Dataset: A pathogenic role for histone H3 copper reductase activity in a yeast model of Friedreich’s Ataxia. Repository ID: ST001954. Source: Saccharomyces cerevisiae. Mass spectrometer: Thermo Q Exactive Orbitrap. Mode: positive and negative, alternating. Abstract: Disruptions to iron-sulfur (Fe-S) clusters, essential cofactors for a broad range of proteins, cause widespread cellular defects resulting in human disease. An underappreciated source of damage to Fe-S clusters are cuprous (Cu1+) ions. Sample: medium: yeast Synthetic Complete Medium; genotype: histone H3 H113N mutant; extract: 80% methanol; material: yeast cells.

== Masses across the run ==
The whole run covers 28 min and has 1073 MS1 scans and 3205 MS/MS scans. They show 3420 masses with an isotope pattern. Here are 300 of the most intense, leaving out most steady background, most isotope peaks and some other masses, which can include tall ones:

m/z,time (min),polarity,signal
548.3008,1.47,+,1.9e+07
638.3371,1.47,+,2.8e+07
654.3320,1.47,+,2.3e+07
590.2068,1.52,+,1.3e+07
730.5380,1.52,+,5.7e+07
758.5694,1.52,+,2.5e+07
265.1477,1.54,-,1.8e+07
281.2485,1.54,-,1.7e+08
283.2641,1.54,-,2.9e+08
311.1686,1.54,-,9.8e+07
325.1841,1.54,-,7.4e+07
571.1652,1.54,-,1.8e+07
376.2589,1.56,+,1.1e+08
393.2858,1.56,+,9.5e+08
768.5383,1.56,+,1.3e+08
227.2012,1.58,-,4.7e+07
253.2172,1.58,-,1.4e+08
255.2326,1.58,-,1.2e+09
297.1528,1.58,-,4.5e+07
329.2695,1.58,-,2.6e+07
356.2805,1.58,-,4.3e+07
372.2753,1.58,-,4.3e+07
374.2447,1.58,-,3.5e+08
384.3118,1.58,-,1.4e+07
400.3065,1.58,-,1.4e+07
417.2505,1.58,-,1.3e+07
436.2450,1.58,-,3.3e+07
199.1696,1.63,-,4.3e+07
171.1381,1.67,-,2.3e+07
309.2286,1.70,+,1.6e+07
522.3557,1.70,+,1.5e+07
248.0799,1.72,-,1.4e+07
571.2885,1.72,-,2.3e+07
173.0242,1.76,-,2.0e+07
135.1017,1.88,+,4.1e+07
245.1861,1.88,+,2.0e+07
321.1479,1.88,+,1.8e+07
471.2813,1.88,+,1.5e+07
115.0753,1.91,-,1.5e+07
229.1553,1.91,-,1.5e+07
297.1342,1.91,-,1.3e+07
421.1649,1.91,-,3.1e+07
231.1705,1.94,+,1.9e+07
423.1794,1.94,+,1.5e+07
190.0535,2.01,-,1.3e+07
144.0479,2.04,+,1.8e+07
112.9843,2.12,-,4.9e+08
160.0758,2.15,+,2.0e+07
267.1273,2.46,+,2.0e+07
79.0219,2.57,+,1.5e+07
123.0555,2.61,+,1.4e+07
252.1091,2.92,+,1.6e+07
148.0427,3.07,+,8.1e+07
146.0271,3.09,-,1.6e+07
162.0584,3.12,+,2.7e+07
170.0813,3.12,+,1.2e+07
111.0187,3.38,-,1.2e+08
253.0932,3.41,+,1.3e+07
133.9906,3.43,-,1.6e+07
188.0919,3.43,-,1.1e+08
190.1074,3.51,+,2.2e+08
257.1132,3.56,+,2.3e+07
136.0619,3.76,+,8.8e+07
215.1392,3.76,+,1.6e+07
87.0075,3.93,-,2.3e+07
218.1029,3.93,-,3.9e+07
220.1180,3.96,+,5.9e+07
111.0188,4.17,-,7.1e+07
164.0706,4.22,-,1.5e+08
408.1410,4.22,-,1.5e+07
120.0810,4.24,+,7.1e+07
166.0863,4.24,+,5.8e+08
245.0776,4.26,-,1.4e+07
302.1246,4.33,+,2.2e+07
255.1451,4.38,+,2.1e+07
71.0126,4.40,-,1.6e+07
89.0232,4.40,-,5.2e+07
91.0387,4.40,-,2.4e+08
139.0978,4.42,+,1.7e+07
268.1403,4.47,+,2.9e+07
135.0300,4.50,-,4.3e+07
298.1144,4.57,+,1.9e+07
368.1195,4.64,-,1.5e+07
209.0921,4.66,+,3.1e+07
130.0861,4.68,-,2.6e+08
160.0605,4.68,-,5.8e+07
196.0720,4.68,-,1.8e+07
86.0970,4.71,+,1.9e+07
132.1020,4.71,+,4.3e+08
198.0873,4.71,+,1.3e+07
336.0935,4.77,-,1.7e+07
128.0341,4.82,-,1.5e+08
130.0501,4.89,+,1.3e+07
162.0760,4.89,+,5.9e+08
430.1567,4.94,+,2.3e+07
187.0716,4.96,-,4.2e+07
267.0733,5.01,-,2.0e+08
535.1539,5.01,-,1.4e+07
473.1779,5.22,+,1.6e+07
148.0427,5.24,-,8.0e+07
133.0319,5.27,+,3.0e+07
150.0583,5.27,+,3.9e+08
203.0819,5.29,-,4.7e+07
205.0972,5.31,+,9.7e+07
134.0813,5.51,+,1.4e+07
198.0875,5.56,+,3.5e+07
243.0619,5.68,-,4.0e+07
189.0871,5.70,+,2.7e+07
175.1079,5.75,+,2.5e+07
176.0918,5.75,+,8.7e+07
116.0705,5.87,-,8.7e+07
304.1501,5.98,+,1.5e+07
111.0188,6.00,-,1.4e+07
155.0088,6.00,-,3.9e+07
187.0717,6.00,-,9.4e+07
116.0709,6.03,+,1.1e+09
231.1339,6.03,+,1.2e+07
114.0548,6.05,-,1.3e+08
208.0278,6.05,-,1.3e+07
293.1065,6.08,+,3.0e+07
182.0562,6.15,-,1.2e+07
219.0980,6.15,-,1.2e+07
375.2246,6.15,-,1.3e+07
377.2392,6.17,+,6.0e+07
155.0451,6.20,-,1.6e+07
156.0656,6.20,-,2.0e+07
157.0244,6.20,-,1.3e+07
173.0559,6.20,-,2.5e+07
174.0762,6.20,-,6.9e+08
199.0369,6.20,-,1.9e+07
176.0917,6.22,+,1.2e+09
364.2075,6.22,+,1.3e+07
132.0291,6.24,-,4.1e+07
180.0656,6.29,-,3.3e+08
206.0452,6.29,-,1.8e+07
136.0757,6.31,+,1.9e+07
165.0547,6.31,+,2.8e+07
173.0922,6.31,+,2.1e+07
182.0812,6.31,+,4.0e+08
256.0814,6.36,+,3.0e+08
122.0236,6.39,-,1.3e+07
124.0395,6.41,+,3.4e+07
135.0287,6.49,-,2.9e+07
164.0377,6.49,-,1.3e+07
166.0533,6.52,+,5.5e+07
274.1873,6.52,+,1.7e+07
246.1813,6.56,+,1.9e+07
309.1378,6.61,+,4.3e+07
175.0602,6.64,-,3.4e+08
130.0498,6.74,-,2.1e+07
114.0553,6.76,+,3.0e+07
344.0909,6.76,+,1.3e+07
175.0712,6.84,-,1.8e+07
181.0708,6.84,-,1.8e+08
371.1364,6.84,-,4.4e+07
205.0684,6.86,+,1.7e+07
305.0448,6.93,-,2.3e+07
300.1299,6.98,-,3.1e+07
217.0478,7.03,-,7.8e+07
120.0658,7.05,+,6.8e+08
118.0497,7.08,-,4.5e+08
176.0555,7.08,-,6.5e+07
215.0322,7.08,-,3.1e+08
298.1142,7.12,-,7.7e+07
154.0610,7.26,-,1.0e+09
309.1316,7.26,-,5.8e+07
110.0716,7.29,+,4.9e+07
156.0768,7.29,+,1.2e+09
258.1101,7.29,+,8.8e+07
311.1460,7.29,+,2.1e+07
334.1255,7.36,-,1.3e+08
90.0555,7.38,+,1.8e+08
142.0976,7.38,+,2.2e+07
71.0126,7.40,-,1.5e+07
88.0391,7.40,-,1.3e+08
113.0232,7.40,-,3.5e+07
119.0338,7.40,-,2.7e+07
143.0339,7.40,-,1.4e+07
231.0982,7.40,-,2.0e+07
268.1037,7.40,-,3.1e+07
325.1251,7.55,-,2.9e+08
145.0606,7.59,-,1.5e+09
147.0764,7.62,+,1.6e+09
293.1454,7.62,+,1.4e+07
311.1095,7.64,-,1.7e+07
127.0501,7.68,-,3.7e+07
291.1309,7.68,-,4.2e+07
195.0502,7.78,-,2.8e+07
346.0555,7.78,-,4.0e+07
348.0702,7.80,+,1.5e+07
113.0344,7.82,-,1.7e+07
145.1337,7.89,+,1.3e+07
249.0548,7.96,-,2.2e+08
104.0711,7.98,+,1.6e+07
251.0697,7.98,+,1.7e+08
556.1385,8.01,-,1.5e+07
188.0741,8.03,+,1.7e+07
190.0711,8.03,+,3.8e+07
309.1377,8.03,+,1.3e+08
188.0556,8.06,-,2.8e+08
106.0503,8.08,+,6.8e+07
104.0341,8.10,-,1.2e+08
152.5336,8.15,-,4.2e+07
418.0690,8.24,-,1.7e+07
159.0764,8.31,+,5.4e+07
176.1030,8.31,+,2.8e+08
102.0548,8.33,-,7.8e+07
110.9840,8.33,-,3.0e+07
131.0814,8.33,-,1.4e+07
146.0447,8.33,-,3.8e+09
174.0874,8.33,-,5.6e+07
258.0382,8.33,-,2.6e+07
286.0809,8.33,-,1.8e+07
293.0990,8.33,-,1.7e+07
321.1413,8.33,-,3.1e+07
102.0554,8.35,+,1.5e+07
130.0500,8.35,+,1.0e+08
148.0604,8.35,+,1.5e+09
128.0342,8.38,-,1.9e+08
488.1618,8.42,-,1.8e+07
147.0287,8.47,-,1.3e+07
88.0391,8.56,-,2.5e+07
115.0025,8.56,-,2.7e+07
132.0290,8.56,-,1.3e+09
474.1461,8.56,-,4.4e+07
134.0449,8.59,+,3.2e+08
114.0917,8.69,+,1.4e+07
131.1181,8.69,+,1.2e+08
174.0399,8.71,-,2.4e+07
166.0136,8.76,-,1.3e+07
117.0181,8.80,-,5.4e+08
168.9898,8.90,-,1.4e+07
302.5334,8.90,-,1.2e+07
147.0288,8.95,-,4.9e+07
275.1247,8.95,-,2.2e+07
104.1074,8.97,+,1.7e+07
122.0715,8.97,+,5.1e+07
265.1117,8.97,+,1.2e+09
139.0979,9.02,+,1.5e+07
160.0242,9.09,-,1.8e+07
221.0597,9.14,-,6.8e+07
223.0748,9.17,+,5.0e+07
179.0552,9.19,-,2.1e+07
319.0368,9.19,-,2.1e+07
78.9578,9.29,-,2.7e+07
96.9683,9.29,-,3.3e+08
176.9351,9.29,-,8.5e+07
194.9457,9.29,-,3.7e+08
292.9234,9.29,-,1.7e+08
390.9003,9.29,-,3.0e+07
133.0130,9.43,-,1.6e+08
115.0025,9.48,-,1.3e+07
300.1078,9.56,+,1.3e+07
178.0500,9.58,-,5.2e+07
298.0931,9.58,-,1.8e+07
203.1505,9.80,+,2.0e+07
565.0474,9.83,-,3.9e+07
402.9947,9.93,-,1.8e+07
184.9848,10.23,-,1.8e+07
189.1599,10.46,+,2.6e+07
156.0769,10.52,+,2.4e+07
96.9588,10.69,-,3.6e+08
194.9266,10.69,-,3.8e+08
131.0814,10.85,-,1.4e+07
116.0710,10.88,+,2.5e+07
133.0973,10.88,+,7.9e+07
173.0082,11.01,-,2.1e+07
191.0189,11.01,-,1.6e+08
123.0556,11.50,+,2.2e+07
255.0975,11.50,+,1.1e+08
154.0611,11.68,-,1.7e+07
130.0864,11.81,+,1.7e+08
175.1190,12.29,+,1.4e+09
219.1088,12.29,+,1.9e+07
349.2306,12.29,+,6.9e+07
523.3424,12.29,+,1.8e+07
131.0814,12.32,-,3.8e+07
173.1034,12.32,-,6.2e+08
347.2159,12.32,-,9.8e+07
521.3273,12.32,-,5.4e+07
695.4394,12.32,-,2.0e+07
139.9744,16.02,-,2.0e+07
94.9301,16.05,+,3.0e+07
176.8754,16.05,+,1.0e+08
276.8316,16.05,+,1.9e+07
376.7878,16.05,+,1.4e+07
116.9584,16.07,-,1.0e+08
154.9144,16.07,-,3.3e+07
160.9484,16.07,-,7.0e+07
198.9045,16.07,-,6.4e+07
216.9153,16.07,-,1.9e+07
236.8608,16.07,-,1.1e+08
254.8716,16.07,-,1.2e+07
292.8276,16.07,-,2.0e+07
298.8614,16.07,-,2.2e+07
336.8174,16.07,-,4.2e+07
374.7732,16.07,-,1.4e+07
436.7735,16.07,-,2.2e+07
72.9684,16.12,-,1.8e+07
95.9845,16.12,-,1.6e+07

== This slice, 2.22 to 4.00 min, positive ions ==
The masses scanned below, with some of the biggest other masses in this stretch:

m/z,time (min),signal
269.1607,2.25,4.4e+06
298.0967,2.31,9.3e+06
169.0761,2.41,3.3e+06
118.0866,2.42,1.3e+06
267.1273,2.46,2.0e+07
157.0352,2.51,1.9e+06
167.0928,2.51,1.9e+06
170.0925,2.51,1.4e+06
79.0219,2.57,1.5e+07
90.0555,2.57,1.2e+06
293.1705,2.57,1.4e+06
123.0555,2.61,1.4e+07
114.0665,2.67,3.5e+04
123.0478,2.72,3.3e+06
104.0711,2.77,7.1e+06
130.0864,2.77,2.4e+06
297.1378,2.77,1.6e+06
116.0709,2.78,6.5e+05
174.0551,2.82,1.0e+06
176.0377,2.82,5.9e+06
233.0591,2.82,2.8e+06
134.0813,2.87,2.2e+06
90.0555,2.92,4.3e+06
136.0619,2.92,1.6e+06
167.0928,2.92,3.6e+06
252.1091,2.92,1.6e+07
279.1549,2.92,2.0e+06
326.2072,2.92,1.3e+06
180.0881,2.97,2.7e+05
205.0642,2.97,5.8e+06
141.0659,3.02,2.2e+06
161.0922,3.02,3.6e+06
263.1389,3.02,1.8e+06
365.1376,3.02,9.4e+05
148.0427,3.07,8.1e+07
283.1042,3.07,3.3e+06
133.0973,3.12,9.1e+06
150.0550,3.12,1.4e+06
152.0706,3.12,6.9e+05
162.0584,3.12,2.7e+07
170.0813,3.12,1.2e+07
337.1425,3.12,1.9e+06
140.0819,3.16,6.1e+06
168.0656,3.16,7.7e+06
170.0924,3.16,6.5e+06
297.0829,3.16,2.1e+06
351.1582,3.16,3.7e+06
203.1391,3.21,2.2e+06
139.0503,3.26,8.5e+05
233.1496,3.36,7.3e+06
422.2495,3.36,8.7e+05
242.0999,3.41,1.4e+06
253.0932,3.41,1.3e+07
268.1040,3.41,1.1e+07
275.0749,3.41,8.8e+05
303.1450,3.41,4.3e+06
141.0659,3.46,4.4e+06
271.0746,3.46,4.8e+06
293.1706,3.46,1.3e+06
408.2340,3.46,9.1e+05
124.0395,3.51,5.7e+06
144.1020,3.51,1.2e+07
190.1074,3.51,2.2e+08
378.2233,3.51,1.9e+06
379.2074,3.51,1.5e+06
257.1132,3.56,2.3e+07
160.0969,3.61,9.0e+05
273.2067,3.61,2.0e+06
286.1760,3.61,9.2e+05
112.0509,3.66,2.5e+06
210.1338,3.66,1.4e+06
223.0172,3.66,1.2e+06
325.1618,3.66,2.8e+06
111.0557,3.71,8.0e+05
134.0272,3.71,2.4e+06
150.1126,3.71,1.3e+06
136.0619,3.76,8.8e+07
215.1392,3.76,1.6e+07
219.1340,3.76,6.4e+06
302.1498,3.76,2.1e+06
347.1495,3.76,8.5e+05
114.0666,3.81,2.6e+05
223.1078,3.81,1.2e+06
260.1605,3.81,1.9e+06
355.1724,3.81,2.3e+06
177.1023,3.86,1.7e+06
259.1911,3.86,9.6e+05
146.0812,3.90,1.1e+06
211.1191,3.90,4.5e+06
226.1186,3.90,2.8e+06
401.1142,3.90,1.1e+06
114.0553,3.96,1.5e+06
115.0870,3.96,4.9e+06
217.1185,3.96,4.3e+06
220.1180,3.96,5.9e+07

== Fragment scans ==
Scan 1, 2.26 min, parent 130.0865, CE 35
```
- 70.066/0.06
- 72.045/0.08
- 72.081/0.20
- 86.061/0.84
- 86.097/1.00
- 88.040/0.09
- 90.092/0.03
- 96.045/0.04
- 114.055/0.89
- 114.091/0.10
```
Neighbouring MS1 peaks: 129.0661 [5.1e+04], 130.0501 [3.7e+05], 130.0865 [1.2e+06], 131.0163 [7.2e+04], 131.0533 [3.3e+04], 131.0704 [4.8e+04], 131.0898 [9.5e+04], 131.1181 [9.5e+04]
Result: Likely formula C6H11NO2 ([M+H]+, ion C6H12NO2+).
Fragment ions:
- 114.055: C5H8NO2+ loss of CH4
- 96.045: C5H6NO+
- 88.040: C3H6NO2+ loss of C3H6
- 86.097: C5H12N+ loss of CO2
- 86.061: C4H8NO+ loss of C2H4O
- 72.081: C4H10N+ loss of C2H2O2
- 72.045: C3H6NO+ loss of C3H6O
- 70.066: C4H8N+ loss of C2H4O2

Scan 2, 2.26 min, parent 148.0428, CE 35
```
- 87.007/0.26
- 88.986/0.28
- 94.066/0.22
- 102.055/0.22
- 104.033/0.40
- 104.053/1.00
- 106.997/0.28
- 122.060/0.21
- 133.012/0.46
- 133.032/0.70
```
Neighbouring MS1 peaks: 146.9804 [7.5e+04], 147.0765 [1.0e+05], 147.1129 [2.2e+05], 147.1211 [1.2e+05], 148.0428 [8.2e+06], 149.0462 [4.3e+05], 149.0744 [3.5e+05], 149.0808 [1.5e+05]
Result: Best ion formula, uncertain: C5H10NO2S+. The call may need more than this one scan. Much of the strong signal is not assigned to this ion.

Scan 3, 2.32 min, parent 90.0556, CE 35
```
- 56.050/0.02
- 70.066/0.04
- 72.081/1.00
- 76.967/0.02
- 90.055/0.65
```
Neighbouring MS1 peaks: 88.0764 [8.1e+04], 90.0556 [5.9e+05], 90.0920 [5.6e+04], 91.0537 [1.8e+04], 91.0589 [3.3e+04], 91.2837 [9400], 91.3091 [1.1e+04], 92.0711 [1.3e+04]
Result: Composition C3H8NO2+; not identified further.

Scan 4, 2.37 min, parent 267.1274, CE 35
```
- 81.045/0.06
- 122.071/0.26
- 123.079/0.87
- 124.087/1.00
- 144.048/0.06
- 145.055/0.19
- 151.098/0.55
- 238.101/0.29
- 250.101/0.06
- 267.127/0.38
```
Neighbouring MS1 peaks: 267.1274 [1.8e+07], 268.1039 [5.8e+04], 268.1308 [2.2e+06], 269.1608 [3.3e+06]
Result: Best ion formula, uncertain: C12H19N4OS+.
Fragment ions:
- 267.127: C12H19N4OS+ precursor
- 250.101: C12H16N3OS+ loss of NH3
- 238.101: C11H16N3OS+ loss of CH3N
- 151.098: C7H11N4+ loss of C5H8OS
- 144.048: C6H10NOS+ loss of C6H9N3
- 124.087: C6H10N3+ loss of C6H9NOS
- 123.079: C6H9N3+•
- 122.071: C6H8N3+ loss of C6H11NOS
- 81.045: C4H5N2+ loss of C8H14N2OS

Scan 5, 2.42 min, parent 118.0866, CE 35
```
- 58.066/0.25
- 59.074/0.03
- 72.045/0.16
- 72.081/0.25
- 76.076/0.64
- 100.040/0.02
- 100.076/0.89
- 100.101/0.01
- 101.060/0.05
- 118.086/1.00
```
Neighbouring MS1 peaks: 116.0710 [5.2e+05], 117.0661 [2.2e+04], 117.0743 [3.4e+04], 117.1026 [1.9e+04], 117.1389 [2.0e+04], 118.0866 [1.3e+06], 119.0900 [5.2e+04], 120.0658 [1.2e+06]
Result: Composition C5H12NO2+; not identified further.
Fragment ions:
- 118.086: C5H12NO2+ precursor
- 101.060: C5H9O2+ loss of NH3
- 100.076: C5H10NO+ loss of H2O
- 76.076: C3H10NO+ loss of C2H2O
- 72.081: C4H10N+ loss of CH2O2
- 72.045: C3H6NO+ loss of C2H6O
- 58.066: C3H8N+ loss of C2H4O2

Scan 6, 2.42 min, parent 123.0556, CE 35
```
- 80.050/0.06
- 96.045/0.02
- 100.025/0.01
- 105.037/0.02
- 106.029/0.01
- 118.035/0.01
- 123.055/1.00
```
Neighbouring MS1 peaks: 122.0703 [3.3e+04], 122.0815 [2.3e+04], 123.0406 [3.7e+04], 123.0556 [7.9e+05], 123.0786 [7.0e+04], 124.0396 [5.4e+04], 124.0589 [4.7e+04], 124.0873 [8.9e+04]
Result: Tentatively Nicotinamide, NC(=O)c1cccnc1 or a related isomer (C6H6N2O, [M+H]+). Class: Pyridines and derivatives.
Fragment ions:
- 123.055: C6H7N2O+ precursor
- 106.029: C6H4NO+ loss of NH3
- 96.045: C5H6NO+ loss of HCN
- 80.050: C5H6N+ loss of HNCO
Candidates for C6H6N2O [M+H]+, with the chance of each:
- Nicotinamide, NC(=O)c1cccnc1 44%
- Isonicotinamide, NC(=O)c1ccncc1 4%
- other 52%

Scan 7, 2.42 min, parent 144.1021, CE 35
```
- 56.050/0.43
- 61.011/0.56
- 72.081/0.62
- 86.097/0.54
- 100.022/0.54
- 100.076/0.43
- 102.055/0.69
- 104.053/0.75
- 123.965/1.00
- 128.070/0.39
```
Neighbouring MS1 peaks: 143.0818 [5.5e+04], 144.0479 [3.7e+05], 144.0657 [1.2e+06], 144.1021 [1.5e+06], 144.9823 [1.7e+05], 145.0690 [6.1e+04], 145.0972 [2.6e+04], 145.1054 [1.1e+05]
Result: Best ion formula, uncertain: C7H14NO2+. The spectrum may be mixed.

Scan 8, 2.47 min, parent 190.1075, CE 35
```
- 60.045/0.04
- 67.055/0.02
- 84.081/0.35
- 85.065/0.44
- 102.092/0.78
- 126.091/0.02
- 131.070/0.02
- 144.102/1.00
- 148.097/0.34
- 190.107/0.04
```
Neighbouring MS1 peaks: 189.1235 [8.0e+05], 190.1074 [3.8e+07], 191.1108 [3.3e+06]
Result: Composition C8H16NO4+; not identified further.
Fragment ions:
- 190.107: C8H16NO4+ precursor
- 148.097: C6H14NO3+ loss of C2H2O
- 144.102: C7H14NO2+ loss of CH2O2
- 102.092: C5H12NO+ loss of C3H4O3
- 85.065: C5H9O+ loss of C3H7NO3
- 84.081: C5H10N+ loss of C3H6O4
- 60.045: C2H6NO+ loss of C6H10O3

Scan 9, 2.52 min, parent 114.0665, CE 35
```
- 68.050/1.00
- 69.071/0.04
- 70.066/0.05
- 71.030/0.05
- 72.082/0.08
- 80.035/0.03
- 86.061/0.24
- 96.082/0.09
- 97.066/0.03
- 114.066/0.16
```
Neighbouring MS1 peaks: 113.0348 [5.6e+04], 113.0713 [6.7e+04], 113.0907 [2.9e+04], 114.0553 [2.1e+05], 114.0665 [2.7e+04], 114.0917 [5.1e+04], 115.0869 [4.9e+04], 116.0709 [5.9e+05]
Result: Likely formula C4H7N3O ([M+H]+, ion C4H8N3O+). The spectrum may be mixed.

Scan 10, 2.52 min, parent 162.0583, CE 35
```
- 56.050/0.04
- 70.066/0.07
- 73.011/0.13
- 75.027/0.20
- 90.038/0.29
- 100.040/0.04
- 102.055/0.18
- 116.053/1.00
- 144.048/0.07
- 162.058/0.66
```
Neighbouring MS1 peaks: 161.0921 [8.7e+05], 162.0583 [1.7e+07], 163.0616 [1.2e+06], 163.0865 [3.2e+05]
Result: Composition C6H12NO2S+; not identified further.
Fragment ions:
- 162.058: C6H12NO2S+ precursor
- 144.048: C6H10NOS+ loss of H2O
- 116.053: C5H10NS+ loss of CH2O2
- 102.055: C4H8NO2+ loss of C2H4S
- 100.040: C4H6NO2+ loss of C2H6S
- 90.038: C3H8NS+ loss of C3H4O2
- 75.027: C3H7S+ loss of C3H5NO2
- 73.011: C3H5S+ loss of C3H7NO2
- 70.066: C4H8N+ loss of C2H4O2S
- 56.050: C3H6N+ loss of C3H6O2S
Candidates for C6H11NO2S [M+H]+, with the chance of each:
- 2-methyl-1,3-thiazinane-4-carboxylic acid, CC1NC(C(=O)O)CCS1 7%
- 2-(ethenylamino)-4-sulfanylbutanoic acid, C=CNC(CCS)C(=O)O 6%
- O=C1SCCC1NCCO (in silico) 5%
- other 82%

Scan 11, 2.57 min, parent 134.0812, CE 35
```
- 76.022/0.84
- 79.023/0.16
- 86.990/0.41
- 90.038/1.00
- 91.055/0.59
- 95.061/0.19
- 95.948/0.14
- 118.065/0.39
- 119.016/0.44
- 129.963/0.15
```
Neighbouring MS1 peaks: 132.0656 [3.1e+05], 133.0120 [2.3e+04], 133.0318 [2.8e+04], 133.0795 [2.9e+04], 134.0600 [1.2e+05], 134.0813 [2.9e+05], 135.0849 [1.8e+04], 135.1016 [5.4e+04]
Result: Best ion formula, uncertain: C5H12NO3+. Much of the strong signal is not assigned to this ion.

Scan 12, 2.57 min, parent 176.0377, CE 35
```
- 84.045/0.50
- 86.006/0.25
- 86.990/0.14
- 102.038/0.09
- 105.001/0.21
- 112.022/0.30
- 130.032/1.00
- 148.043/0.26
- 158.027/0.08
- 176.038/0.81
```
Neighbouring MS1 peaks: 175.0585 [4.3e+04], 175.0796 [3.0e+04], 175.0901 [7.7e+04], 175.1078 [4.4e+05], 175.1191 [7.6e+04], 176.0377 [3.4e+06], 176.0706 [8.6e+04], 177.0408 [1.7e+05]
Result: Composition C6H10NO3S+; not identified further.
Fragment ions:
- 176.038: C6H10NO3S+ precursor
- 158.027: C6H8NO2S+ loss of H2O
- 148.043: C5H10NO2S+ loss of CO
- 130.032: C5H8NOS+ loss of CH2O2
- 112.022: C5H6NS+ loss of CH2O2 + H2O
- 105.001: C3H5O2S+ loss of C3H5NO
- 102.038: C4H8NS+ loss of C2H2O3
- 86.990: C3H3OS+ loss of C3H7NO2
- 86.006: C3H4NS+ loss of C3H6O3
- 84.045: C4H6NO+ loss of C2H4O2S

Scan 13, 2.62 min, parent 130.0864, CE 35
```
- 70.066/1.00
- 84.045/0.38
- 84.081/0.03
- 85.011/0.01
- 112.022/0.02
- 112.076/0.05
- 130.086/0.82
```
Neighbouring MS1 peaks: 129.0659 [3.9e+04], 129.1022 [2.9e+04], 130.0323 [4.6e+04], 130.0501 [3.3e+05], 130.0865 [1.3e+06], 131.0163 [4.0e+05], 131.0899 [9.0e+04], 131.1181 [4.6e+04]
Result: Likely formula C6H11NO2 ([M+H]+, ion C6H12NO2+).
Fragment ions:
- 130.086: C6H12NO2+ precursor
- 112.076: C6H10NO+ loss of H2O
- 84.045: C4H6NO+ loss of C2H6O
- 70.066: C4H8N+ loss of C2H4O2
Candidates for C6H11NO2 [M+H]+, with the chance of each:
- 3-iminohexanoic acid, CCCC(=N)CC(=O)O 6%
- 5-iminohexanoic acid, CC(=N)CCCC(=O)O 4%
- O=C(O)CC1CCCN1 4%
- other 86%

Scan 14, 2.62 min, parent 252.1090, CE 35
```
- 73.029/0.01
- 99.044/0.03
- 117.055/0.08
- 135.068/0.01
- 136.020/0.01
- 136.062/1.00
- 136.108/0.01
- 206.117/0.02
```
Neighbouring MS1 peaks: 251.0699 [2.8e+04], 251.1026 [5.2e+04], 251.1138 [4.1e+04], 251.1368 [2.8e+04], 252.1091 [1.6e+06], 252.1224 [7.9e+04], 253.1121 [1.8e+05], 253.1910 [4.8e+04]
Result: Tentatively Deoxyadenosine, Nc1ncnc2c1ncn2C1CC(O)C(CO)O1 (C10H13N5O3, [M+H]+).
Fragment ions:
- 136.062: C5H6N5+ loss of C5H8O3
- 117.055: C5H9O3+ loss of C5H5N5
Candidates for C10H13N5O3 [M+H]+, with the chance of each:
- Deoxyadenosine, Nc1ncnc2c1ncn2C1CC(O)C(CO)O1 56%
- 5'-deoxyadenosine, CC1OC(n2cnc3c(N)ncnc32)C(O)C1O 5%
- other 39%

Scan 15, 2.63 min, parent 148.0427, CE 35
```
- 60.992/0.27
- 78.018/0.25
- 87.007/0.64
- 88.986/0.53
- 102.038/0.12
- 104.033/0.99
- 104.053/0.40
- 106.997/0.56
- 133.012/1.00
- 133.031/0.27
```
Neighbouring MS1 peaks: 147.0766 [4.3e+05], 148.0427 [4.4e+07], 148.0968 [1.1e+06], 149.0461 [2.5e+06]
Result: Best ion formula, uncertain: C5H10NO2S+. May be an in-source fragment. Much of the strong signal is not assigned to this ion.

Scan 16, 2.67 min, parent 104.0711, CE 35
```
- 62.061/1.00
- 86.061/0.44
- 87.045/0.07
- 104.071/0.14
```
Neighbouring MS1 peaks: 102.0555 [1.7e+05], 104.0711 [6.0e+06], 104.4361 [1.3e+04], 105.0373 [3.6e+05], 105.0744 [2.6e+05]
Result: Likely N-(2-Hydroxyethyl)acetamide, CC(=O)NCCO (C4H9NO2, [M+H]+). Class: Organonitrogen compounds.
Fragment ions:
- 104.071: C4H10NO2+ precursor
- 87.045: C4H7O2+ loss of NH3
- 86.061: C4H8NO+ loss of H2O
- 62.061: C2H8NO+ loss of C2H2O
Candidates for C4H9NO2 [M+H]+, with the chance of each:
- N-(2-Hydroxyethyl)acetamide, CC(=O)NCCO 71%
- other 29%

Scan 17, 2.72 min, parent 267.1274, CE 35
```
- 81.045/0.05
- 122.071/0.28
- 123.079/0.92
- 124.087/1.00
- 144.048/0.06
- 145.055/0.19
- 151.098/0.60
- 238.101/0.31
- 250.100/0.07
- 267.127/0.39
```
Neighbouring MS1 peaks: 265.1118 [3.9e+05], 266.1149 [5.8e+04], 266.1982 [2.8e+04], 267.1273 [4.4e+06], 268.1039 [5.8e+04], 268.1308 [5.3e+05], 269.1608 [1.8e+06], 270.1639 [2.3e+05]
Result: Best ion formula, uncertain: C12H19N4OS+.
Fragment ions:
- 267.127: C12H19N4OS+ precursor
- 250.100: C12H16N3OS+ loss of NH3
- 238.101: C11H16N3OS+ loss of CH3N
- 151.098: C7H11N4+ loss of C5H8OS
- 144.048: C6H10NOS+ loss of C6H9N3
- 124.087: C6H10N3+ loss of C6H9NOS
- 123.079: C6H9N3+•
- 122.071: C6H8N3+ loss of C6H11NOS
- 81.045: C4H5N2+ loss of C8H14N2OS

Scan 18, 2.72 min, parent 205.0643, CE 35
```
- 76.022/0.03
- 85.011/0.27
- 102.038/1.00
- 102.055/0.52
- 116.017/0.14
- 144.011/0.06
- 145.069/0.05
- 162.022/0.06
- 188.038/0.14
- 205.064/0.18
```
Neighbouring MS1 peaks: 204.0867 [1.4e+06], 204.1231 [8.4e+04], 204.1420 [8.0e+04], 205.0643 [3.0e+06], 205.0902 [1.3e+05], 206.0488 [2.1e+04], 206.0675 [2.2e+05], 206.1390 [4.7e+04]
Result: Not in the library, but it fragments like Cys-gly (NC(CS)C(=O)NCC(=O)O) offset by +26.0157 = +C2H2. Formula C7H12N2O3S, [M+H]+. Likely change: C2H2 more (two carbons and a double bond). Treat the relationship as a lead only.
Fragment ions:
- 205.064: C7H13N2O3S+ precursor
- 188.038: C7H10NO3S+ loss of NH3
- 162.022: C5H8NO3S+ loss of C2H5N
- 144.011: C5H6NO2S+ loss of C2H7NO
- 116.017: C4H6NOS+ loss of C3H7NO2
- 102.055: C4H8NO2+ loss of C3H5NOS
- 102.038: C4H8NS+ loss of C3H5NO3
- 85.011: C4H5S+ loss of C3H8N2O3
- 76.022: C2H6NS+ loss of C5H7NO3

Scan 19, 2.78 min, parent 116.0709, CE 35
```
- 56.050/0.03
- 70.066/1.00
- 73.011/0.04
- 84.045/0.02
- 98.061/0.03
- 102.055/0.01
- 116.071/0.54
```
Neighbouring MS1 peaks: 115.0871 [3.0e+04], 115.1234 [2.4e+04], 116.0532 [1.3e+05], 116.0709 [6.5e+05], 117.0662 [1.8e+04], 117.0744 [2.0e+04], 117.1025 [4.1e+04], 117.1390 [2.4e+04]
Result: Tentatively Proline, O=C(O)C1CCCN1 or a related isomer (C5H9NO2, [M+H]+). Class: Carboxylic acids and derivatives.
Fragment ions:
- 116.071: C5H10NO2+ precursor
- 70.066: C4H8N+ loss of CH2O2
Candidates for C5H9NO2 [M+H]+, with the chance of each:
- Proline, O=C(O)C1CCCN1 45%
- other 55%

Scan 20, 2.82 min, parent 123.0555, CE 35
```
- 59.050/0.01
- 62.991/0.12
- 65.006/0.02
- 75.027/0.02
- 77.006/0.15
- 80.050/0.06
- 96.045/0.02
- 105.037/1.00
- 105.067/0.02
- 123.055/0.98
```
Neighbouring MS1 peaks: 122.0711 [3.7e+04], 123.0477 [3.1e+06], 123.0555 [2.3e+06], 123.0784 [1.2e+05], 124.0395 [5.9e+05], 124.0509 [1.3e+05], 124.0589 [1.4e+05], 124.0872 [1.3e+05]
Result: Composition C6H7N2O+; not identified further. This ion alone may not settle the call. Much of the strong signal is not assigned to this ion. The spectrum may be mixed.

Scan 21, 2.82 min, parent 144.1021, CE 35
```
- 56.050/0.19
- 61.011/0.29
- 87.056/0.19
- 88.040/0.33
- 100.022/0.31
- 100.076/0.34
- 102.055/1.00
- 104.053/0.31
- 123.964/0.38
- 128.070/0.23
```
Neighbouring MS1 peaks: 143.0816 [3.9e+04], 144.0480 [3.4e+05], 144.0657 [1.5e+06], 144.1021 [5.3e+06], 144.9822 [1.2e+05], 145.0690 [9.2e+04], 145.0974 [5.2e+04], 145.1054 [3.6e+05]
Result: This mass peaks at the same time as that of scan 8, which has this ion among its fragments, so it may be a piece formed before the scan. Going by this scan only: Best ion formula, uncertain: C7H14NO2+.
Fragment ions:
- 128.070: C6H10NO2+ loss of CH4
- 102.055: C4H8NO2+ loss of C3H6
- 100.076: C5H10NO+ loss of C2H4O
- 88.040: C3H6NO2+ loss of C4H8
- 56.050: C3H6N+ loss of C4H8O2

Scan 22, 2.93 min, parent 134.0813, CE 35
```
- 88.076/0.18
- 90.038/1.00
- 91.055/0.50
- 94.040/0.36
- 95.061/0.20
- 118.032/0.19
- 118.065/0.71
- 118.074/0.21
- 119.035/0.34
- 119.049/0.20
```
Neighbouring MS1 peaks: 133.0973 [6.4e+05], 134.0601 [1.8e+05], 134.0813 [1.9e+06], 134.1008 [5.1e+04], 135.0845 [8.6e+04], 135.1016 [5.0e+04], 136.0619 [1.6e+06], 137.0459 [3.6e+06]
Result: Composition C5H12NO3+; not identified further. Much of the strong signal is not assigned to this ion.

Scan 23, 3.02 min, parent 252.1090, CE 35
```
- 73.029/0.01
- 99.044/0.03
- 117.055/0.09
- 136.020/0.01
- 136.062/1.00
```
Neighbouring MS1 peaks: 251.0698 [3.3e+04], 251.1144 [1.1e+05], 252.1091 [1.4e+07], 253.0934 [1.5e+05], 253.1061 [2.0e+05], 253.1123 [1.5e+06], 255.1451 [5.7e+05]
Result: Tentatively Deoxyadenosine, Nc1ncnc2c1ncn2C1CC(O)C(CO)O1 (C10H13N5O3, [M+H]+).
Fragment ions:
- 136.062: C5H6N5+ loss of C5H8O3
- 117.055: C5H9O3+ loss of C5H5N5
Candidates for C10H13N5O3 [M+H]+, with the chance of each:
- Deoxyadenosine, Nc1ncnc2c1ncn2C1CC(O)C(CO)O1 56%
- 5'-deoxyadenosine, CC1OC(n2cnc3c(N)ncnc32)C(O)C1O 5%
- other 39%

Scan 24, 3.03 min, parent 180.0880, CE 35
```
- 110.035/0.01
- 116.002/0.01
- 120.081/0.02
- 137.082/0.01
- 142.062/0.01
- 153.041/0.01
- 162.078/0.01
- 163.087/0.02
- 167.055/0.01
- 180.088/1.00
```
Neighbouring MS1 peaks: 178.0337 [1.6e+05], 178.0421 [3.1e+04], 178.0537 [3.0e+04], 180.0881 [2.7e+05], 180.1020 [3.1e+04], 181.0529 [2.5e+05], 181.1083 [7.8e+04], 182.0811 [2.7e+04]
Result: Best ion formula, uncertain: C7H10N5O+. The call may need more than this one scan.

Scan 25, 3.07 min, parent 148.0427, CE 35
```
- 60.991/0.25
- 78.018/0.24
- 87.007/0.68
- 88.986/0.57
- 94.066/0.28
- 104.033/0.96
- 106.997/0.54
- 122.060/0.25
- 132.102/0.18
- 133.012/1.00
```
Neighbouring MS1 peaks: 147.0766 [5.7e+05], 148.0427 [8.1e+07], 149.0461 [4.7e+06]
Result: Best ion formula, uncertain: C5H10NO2S+. The call may need more than this one scan. Much of the strong signal is not assigned to this ion.

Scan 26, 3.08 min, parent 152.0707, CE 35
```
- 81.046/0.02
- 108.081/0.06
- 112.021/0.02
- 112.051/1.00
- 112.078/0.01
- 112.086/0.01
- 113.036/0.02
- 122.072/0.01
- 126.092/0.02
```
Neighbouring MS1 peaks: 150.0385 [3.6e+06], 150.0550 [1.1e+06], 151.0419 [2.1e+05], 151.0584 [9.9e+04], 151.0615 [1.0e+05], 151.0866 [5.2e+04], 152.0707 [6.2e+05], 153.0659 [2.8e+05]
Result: Best ion formula, uncertain: C8H10NO2+.

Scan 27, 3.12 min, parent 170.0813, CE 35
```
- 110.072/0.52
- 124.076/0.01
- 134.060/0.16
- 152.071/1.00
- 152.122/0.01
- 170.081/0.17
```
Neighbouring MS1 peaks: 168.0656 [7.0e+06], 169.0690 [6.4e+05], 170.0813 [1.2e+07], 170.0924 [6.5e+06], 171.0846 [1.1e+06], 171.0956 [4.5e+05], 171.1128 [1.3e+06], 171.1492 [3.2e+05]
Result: Likely formula C8H11NO3 ([M+H]+, ion C8H12NO3+).
Fragment ions:
- 170.081: C8H12NO3+ precursor
- 152.071: C8H10NO2+ loss of H2O
- 134.060: C8H8NO+ loss of 2 H2O
Candidates for C8H11NO3 [M+H]+, with the chance of each:
- pyridoxine, Cc1ncc(CO)c(CO)c1O 38%
- other 62%

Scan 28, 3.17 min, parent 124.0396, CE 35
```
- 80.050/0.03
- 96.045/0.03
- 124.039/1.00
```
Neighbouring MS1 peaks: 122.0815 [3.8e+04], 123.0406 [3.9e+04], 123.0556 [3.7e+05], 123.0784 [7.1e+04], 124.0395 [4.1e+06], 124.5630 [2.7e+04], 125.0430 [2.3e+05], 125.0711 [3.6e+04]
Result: Likely nicotinic acid, O=C(O)c1cccnc1 (C6H5NO2, [M+H]+).
Fragment ions:
- 124.039: C6H6NO2+ precursor
- 96.045: C5H6NO+ loss of CO
- 80.050: C5H6N+ loss of CO2
Candidates for C6H5NO2 [M+H]+, with the chance of each:
- nicotinic acid, O=C(O)c1cccnc1 76%
- Isonicotinic acid, O=C(O)c1ccncc1 10%
- other 14%

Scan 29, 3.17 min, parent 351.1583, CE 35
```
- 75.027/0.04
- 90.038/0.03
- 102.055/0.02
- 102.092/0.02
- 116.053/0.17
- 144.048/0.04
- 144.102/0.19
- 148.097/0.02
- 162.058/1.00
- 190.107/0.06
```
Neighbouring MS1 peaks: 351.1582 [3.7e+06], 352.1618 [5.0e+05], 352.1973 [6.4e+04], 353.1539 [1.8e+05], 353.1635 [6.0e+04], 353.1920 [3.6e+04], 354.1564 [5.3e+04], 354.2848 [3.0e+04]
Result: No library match. Ranked ion formulas (unconfirmed): C14H27N2O6S+, score 0.71. Top candidate: [M+H]+ of C14H26N2O6S. If C14H27N2O6S+: fragments: 190.107 C8H16NO4+, 162.058 C6H12NO2S+, 144.102 C7H14NO2+, 144.048 C6H10NOS+, 116.053 C5H10NS+.

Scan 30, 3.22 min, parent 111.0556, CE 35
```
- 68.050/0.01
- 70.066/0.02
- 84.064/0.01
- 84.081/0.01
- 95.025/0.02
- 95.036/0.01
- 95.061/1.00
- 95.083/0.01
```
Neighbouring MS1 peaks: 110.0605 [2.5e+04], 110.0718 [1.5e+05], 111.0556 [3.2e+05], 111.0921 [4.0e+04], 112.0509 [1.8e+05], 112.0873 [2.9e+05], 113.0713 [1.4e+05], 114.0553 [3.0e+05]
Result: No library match. Ranked ion formulas (unconfirmed): C5H7N2O+, score 0.80. Top candidate: [M+H]+ of C5H6N2O. By mass alone: 95.061 C5H7N2+.

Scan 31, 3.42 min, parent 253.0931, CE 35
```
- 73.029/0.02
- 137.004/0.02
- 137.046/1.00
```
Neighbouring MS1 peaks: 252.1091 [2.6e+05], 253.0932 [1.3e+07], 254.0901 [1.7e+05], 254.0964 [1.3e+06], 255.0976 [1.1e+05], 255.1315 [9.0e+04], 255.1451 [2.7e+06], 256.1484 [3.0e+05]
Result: Likely formula C10H12N4O4 ([M+H]+, ion C10H13N4O4+).
Fragment ions:
- 137.046: C5H5N4O+ loss of C5H8O3
Candidates for C10H12N4O4 [M+H]+, with the chance of each:
- Deoxyinosine, O=c1[nH]cnc2c1ncn2C1CC(O)C(CO)O1 38%
- other 62%

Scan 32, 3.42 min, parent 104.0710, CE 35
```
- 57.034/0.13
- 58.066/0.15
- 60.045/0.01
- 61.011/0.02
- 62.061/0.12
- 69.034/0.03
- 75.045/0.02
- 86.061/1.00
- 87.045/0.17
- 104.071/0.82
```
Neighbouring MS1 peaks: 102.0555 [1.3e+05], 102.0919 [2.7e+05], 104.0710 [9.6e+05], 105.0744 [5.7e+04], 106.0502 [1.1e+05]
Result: Tentatively 3-aminoisobutanoic acid, CC(CN)C(=O)O or a related isomer (C4H9NO2, [M+H]+).
Fragment ions:
- 104.071: C4H10NO2+ precursor
- 87.045: C4H7O2+ loss of NH3
- 86.061: C4H8NO+ loss of H2O
- 62.061: C2H8NO+ loss of C2H2O
- 58.066: C3H8N+ loss of CH2O2
- 57.034: C3H5O+ loss of CH5NO
Candidates for C4H9NO2 [M+H]+, with the chance of each:
- 3-aminoisobutanoic acid, CC(CN)C(=O)O 39%
- other 61%

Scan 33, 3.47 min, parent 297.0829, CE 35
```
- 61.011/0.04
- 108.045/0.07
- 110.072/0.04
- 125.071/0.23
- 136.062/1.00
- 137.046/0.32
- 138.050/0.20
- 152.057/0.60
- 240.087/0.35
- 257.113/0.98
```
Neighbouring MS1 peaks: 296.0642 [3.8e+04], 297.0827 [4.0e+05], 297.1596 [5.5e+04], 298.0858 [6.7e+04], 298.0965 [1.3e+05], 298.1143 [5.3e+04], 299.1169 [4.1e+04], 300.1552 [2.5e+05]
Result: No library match. No confident formula. By mass alone: 125.071 C6H9N2O+, 108.045 C6H6NO+.

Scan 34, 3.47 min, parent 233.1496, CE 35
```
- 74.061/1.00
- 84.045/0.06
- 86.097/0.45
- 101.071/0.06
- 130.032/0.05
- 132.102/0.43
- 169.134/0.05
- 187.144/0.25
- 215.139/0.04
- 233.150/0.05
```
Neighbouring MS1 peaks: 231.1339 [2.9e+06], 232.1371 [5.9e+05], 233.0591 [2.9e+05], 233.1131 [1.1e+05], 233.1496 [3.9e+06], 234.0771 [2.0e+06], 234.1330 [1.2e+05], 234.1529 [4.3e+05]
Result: Likely formula C10H20N2O4 ([M+H]+, ion C10H21N2O4+). Class: Carboxylic acids and derivatives.
Fragment ions:
- 233.150: C10H21N2O4+ precursor
- 187.144: C9H19N2O2+ loss of CH2O2
- 169.134: C9H17N2O+ loss of CH2O2 + H2O
- 132.102: C6H14NO2+ loss of C4H7NO2
- 101.071: C4H9N2O+ loss of C6H12O3
- 86.097: C5H12N+ loss of C5H9NO4
- 84.045: C4H6NO+ loss of C6H15NO3
- 74.061: C3H8NO+ loss of C7H13NO3

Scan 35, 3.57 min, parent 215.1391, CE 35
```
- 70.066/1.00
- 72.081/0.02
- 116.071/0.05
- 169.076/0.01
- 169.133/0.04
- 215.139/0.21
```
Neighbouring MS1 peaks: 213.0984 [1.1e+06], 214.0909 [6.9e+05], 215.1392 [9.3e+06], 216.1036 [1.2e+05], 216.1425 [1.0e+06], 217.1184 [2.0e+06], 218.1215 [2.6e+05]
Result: [M+H]+ of C10H18N2O3; probably H-Pro-Val-OH, CC(C)C(NC(=O)C1CCCN1)C(=O)O or a near isomer. Class: Carboxylic acids and derivatives.
Fragment ions:
- 215.139: C10H19N2O3+ precursor
- 116.071: C5H10NO2+ loss of C5H9NO
- 70.066: C4H8N+ loss of C6H11NO3

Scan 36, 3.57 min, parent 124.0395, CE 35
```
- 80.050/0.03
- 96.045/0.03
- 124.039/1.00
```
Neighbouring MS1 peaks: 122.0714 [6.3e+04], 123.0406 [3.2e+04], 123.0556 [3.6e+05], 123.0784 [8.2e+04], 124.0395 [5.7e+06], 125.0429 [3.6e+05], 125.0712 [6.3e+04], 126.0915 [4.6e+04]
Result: Likely nicotinic acid, O=C(O)c1cccnc1 (C6H5NO2, [M+H]+). Class: Pyridines and derivatives.
Fragment ions:
- 124.039: C6H6NO2+ precursor
- 96.045: C5H6NO+ loss of CO
- 80.050: C5H6N+ loss of CO2
Candidates for C6H5NO2 [M+H]+, with the chance of each:
- nicotinic acid, O=C(O)c1cccnc1 76%
- Isonicotinic acid, O=C(O)c1ccncc1 10%
- other 14%

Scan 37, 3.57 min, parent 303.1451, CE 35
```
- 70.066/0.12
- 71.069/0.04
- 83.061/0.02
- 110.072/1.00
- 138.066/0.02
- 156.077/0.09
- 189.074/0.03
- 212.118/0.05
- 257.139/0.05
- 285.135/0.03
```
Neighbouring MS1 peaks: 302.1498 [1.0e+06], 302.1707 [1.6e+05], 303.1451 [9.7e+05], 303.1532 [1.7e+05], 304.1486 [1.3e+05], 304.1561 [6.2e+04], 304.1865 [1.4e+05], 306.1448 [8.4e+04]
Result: Tentatively Histidinyl-Phenylalanine, NC(Cc1cnc[nH]1)C(=O)NC(Cc1ccccc1)C(=O)O or a related isomer (C15H18N4O3, [M+H]+).
Fragment ions:
- 257.139: C14H17N4O+ loss of CH2O2
- 212.118: C13H14N3+ loss of C2H5NO3
- 156.077: C6H10N3O2+ loss of C9H9NO
- 110.072: C5H8N3+ loss of C10H11NO3
- 70.066: C4H8N+
Candidates for C15H18N4O3 [M+H]+, with the chance of each:
- Histidinyl-Phenylalanine, NC(Cc1cnc[nH]1)C(=O)NC(Cc1ccccc1)C(=O)O 34%
- Phe-his, NC(Cc1ccccc1)C(=O)NC(Cc1cnc[nH]1)C(=O)O 5%
- other 61%

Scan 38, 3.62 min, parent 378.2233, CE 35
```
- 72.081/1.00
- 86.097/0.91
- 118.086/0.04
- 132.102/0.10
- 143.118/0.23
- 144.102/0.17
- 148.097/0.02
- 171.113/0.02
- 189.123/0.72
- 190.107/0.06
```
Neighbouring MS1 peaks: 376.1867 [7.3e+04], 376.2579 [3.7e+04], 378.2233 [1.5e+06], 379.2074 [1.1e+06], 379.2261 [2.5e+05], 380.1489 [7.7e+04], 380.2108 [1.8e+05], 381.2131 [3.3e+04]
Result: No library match. Ranked ion formulas (unconfirmed): C16H32N3O7+, score 0.87. Top candidate: [M+H]+ of C16H31N3O7. If C16H32N3O7+: peaks explained: 190.107 C8H16NO4+, 189.123 C8H17N2O3+, 144.102 C7H14NO2+, 143.118 C7H15N2O+, 132.102 C6H14NO2+, 118.086 C5H12NO2+, 86.097 C5H12N+, 72.081 C4H10N+.

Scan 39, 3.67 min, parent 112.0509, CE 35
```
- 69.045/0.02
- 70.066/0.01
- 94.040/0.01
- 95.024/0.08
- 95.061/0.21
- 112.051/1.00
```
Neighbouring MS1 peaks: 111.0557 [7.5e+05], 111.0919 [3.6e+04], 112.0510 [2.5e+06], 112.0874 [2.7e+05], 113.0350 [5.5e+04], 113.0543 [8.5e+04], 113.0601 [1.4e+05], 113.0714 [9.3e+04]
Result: Composition C4H6N3O+; not identified further.

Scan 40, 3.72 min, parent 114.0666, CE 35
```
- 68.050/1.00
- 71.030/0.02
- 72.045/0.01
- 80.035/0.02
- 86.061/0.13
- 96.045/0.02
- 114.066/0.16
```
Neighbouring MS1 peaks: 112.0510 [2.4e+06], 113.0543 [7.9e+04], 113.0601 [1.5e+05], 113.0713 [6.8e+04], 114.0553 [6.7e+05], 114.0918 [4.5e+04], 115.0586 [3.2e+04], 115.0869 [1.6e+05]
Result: Likely formula C4H7N3O ([M+H]+, ion C4H8N3O+). The spectrum may be mixed.

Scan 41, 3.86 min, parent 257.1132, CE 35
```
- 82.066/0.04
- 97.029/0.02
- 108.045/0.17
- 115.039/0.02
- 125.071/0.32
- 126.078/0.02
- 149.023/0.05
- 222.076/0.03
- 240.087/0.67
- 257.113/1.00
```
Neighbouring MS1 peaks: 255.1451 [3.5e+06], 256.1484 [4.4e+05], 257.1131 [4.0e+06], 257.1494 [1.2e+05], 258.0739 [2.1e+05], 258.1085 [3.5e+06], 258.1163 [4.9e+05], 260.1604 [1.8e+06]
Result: Tentatively 1-(beta-Ribofuranosyl)-1,4-dihydronicotinamide, NC(=O)C1=CN(C2OC(CO)C(O)C2O)C=CC1 (C11H16N2O5, [M+H]+).
Fragment ions:
- 257.113: C11H17N2O5+ precursor
- 240.087: C11H14NO5+ loss of NH3
- 222.076: C11H12NO4+ loss of H2O + NH3
- 149.023: C8H5O3+
- 125.071: C6H9N2O+ loss of C5H8O4
- 108.045: C6H6NO+ loss of C5H11NO4
- 82.066: C5H8N+ loss of C6H9NO5
Candidates for C11H16N2O5 [M+H]+, with the chance of each:
- 1-(beta-Ribofuranosyl)-1,4-dihydronicotinamide, NC(=O)C1=CN(C2OC(CO)C(O)C2O)C=CC1 59%
- NC(=O)C1=CN(C2(O)COC(CO)C2O)C=CC1 3%
- other 38%

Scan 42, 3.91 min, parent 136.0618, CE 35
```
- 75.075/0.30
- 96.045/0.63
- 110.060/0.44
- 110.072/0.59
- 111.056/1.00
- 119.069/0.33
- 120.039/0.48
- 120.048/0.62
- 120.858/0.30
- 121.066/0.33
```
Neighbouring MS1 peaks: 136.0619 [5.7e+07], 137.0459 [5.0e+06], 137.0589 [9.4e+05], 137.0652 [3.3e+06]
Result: Best ion formula, uncertain: C5H6N5+. Much of the strong signal is not assigned to this ion.

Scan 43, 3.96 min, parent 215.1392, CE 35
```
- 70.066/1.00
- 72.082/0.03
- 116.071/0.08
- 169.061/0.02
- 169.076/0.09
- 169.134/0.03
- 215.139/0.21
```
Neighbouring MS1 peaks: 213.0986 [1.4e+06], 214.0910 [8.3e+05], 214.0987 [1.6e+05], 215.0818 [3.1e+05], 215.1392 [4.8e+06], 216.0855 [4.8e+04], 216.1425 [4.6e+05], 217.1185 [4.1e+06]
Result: [M+H]+ of C10H18N2O3; probably H-Pro-Val-OH, CC(C)C(NC(=O)C1CCCN1)C(=O)O or a near isomer.
Fragment ions:
- 215.139: C10H19N2O3+ precursor
- 116.071: C5H10NO2+ loss of C5H9NO
- 70.066: C4H8N+ loss of C6H11NO3

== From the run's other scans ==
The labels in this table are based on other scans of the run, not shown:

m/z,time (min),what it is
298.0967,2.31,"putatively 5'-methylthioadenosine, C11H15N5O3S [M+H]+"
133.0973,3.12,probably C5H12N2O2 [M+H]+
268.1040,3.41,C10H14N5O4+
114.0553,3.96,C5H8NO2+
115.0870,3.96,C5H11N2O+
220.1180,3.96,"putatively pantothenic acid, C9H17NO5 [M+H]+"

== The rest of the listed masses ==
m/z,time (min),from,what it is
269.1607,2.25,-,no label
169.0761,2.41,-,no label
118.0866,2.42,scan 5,C5H12NO2+
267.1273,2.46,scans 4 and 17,tentatively C12H19N4OS+
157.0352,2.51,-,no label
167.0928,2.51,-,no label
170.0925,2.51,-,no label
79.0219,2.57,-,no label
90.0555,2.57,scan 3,probably C3H8NO2+
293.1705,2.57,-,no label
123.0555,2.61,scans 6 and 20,"tentatively Nicotinamide or an isomer, C6H6N2O [M+H]+"
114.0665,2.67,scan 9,probably C4H7N3O [M+H]+ (the spectrum may be mixed)
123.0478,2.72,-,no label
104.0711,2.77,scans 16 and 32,"likely N-(2-Hydroxyethyl)acetamide, C4H9NO2 [M+H]+"
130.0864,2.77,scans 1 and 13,probably C6H11NO2 [M+H]+
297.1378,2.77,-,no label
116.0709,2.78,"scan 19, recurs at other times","tentatively Proline or an isomer, C5H9NO2 [M+H]+ (perhaps background, or a peak's tail)"
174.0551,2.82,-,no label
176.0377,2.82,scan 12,C6H10NO3S+
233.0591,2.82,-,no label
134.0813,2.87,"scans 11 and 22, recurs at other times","tentatively C5H12NO3+ (the spectrum may be mixed) (perhaps background, or a peak's tail)"
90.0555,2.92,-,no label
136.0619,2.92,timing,probably an in-source fragment of the molecule that gives 252.1091 (tentatively Deoxyadenosine)
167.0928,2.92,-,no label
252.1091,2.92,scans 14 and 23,"tentatively Deoxyadenosine, C10H13N5O3 [M+H]+"
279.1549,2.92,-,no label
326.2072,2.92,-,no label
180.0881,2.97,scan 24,tentatively C7H10N5O+
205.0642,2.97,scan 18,probably C7H12N2O3S [M+H]+
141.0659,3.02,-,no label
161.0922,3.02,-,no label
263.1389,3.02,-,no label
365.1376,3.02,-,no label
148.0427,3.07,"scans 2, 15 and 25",tentatively C5H10NO2S+ (the spectrum may be mixed)
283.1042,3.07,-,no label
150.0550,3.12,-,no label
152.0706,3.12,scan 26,tentatively C8H10NO2+
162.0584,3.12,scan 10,C6H12NO2S+
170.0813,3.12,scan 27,probably C8H11NO3 [M+H]+
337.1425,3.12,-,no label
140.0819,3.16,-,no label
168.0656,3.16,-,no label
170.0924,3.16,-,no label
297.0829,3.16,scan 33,no label
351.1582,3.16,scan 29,no label
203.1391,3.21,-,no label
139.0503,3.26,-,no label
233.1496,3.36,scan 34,probably C10H20N2O4 [M+H]+
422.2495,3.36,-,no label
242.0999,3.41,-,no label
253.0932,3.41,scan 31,probably C10H12N4O4 [M+H]+
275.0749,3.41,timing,probably [M+Na]+ of the molecule that gives 253.0932 (C10H12N4O4)
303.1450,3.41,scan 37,"tentatively Histidinyl-Phenylalanine or an isomer, C15H18N4O3 [M+H]+"
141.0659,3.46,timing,probably [M+NH4]+ of the molecule that gives 124.0395 (likely nicotinic acid)
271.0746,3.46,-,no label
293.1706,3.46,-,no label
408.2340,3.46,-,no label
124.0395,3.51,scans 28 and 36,"likely nicotinic acid, C6H5NO2 [M+H]+"
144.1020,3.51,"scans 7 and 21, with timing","C7H14NO2+, probably an in-source fragment of the molecule that gives 190.1074 (C8H16NO4+)"
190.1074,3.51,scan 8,C8H16NO4+
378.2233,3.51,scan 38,no label
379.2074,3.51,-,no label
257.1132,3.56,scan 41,"tentatively 1-(beta-Ribofuranosyl)-1,4-dihydronicotinamide, C11H16N2O5 [M+H]+"
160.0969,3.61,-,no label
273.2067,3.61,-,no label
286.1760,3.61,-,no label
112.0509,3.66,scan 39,probably C4H6N3O+
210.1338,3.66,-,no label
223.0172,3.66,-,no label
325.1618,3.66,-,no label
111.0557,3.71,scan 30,no label
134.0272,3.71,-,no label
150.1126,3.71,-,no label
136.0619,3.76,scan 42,tentatively C5H6N5+ (the spectrum may be mixed)
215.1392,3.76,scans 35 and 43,"likely H-Pro-Val-OH or an isomer, C10H18N2O3 [M+H]+"
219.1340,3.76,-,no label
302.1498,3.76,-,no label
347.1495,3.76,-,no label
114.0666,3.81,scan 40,probably C4H7N3O [M+H]+ (the spectrum may be mixed)
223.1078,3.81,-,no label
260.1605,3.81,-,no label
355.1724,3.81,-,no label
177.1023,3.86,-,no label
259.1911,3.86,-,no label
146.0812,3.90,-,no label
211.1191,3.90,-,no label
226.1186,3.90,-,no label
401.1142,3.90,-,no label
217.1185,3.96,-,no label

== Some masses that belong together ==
- At 2.92 min, 2 masses probably come from one molecule, tentatively Deoxyadenosine (C10H13N5O3): 252.1091 [M+H]+ and 136.0619 fragment.
- At 3.41 min, 2 masses probably come from one molecule, C10H12N4O4: 253.0932 [M+H]+ and 275.0749 [M+Na]+.
- At 3.51 min, 2 masses probably come from one molecule, likely nicotinic acid (C6H5NO2): 124.0395 [M+H]+ and 141.0659 [M+NH4]+.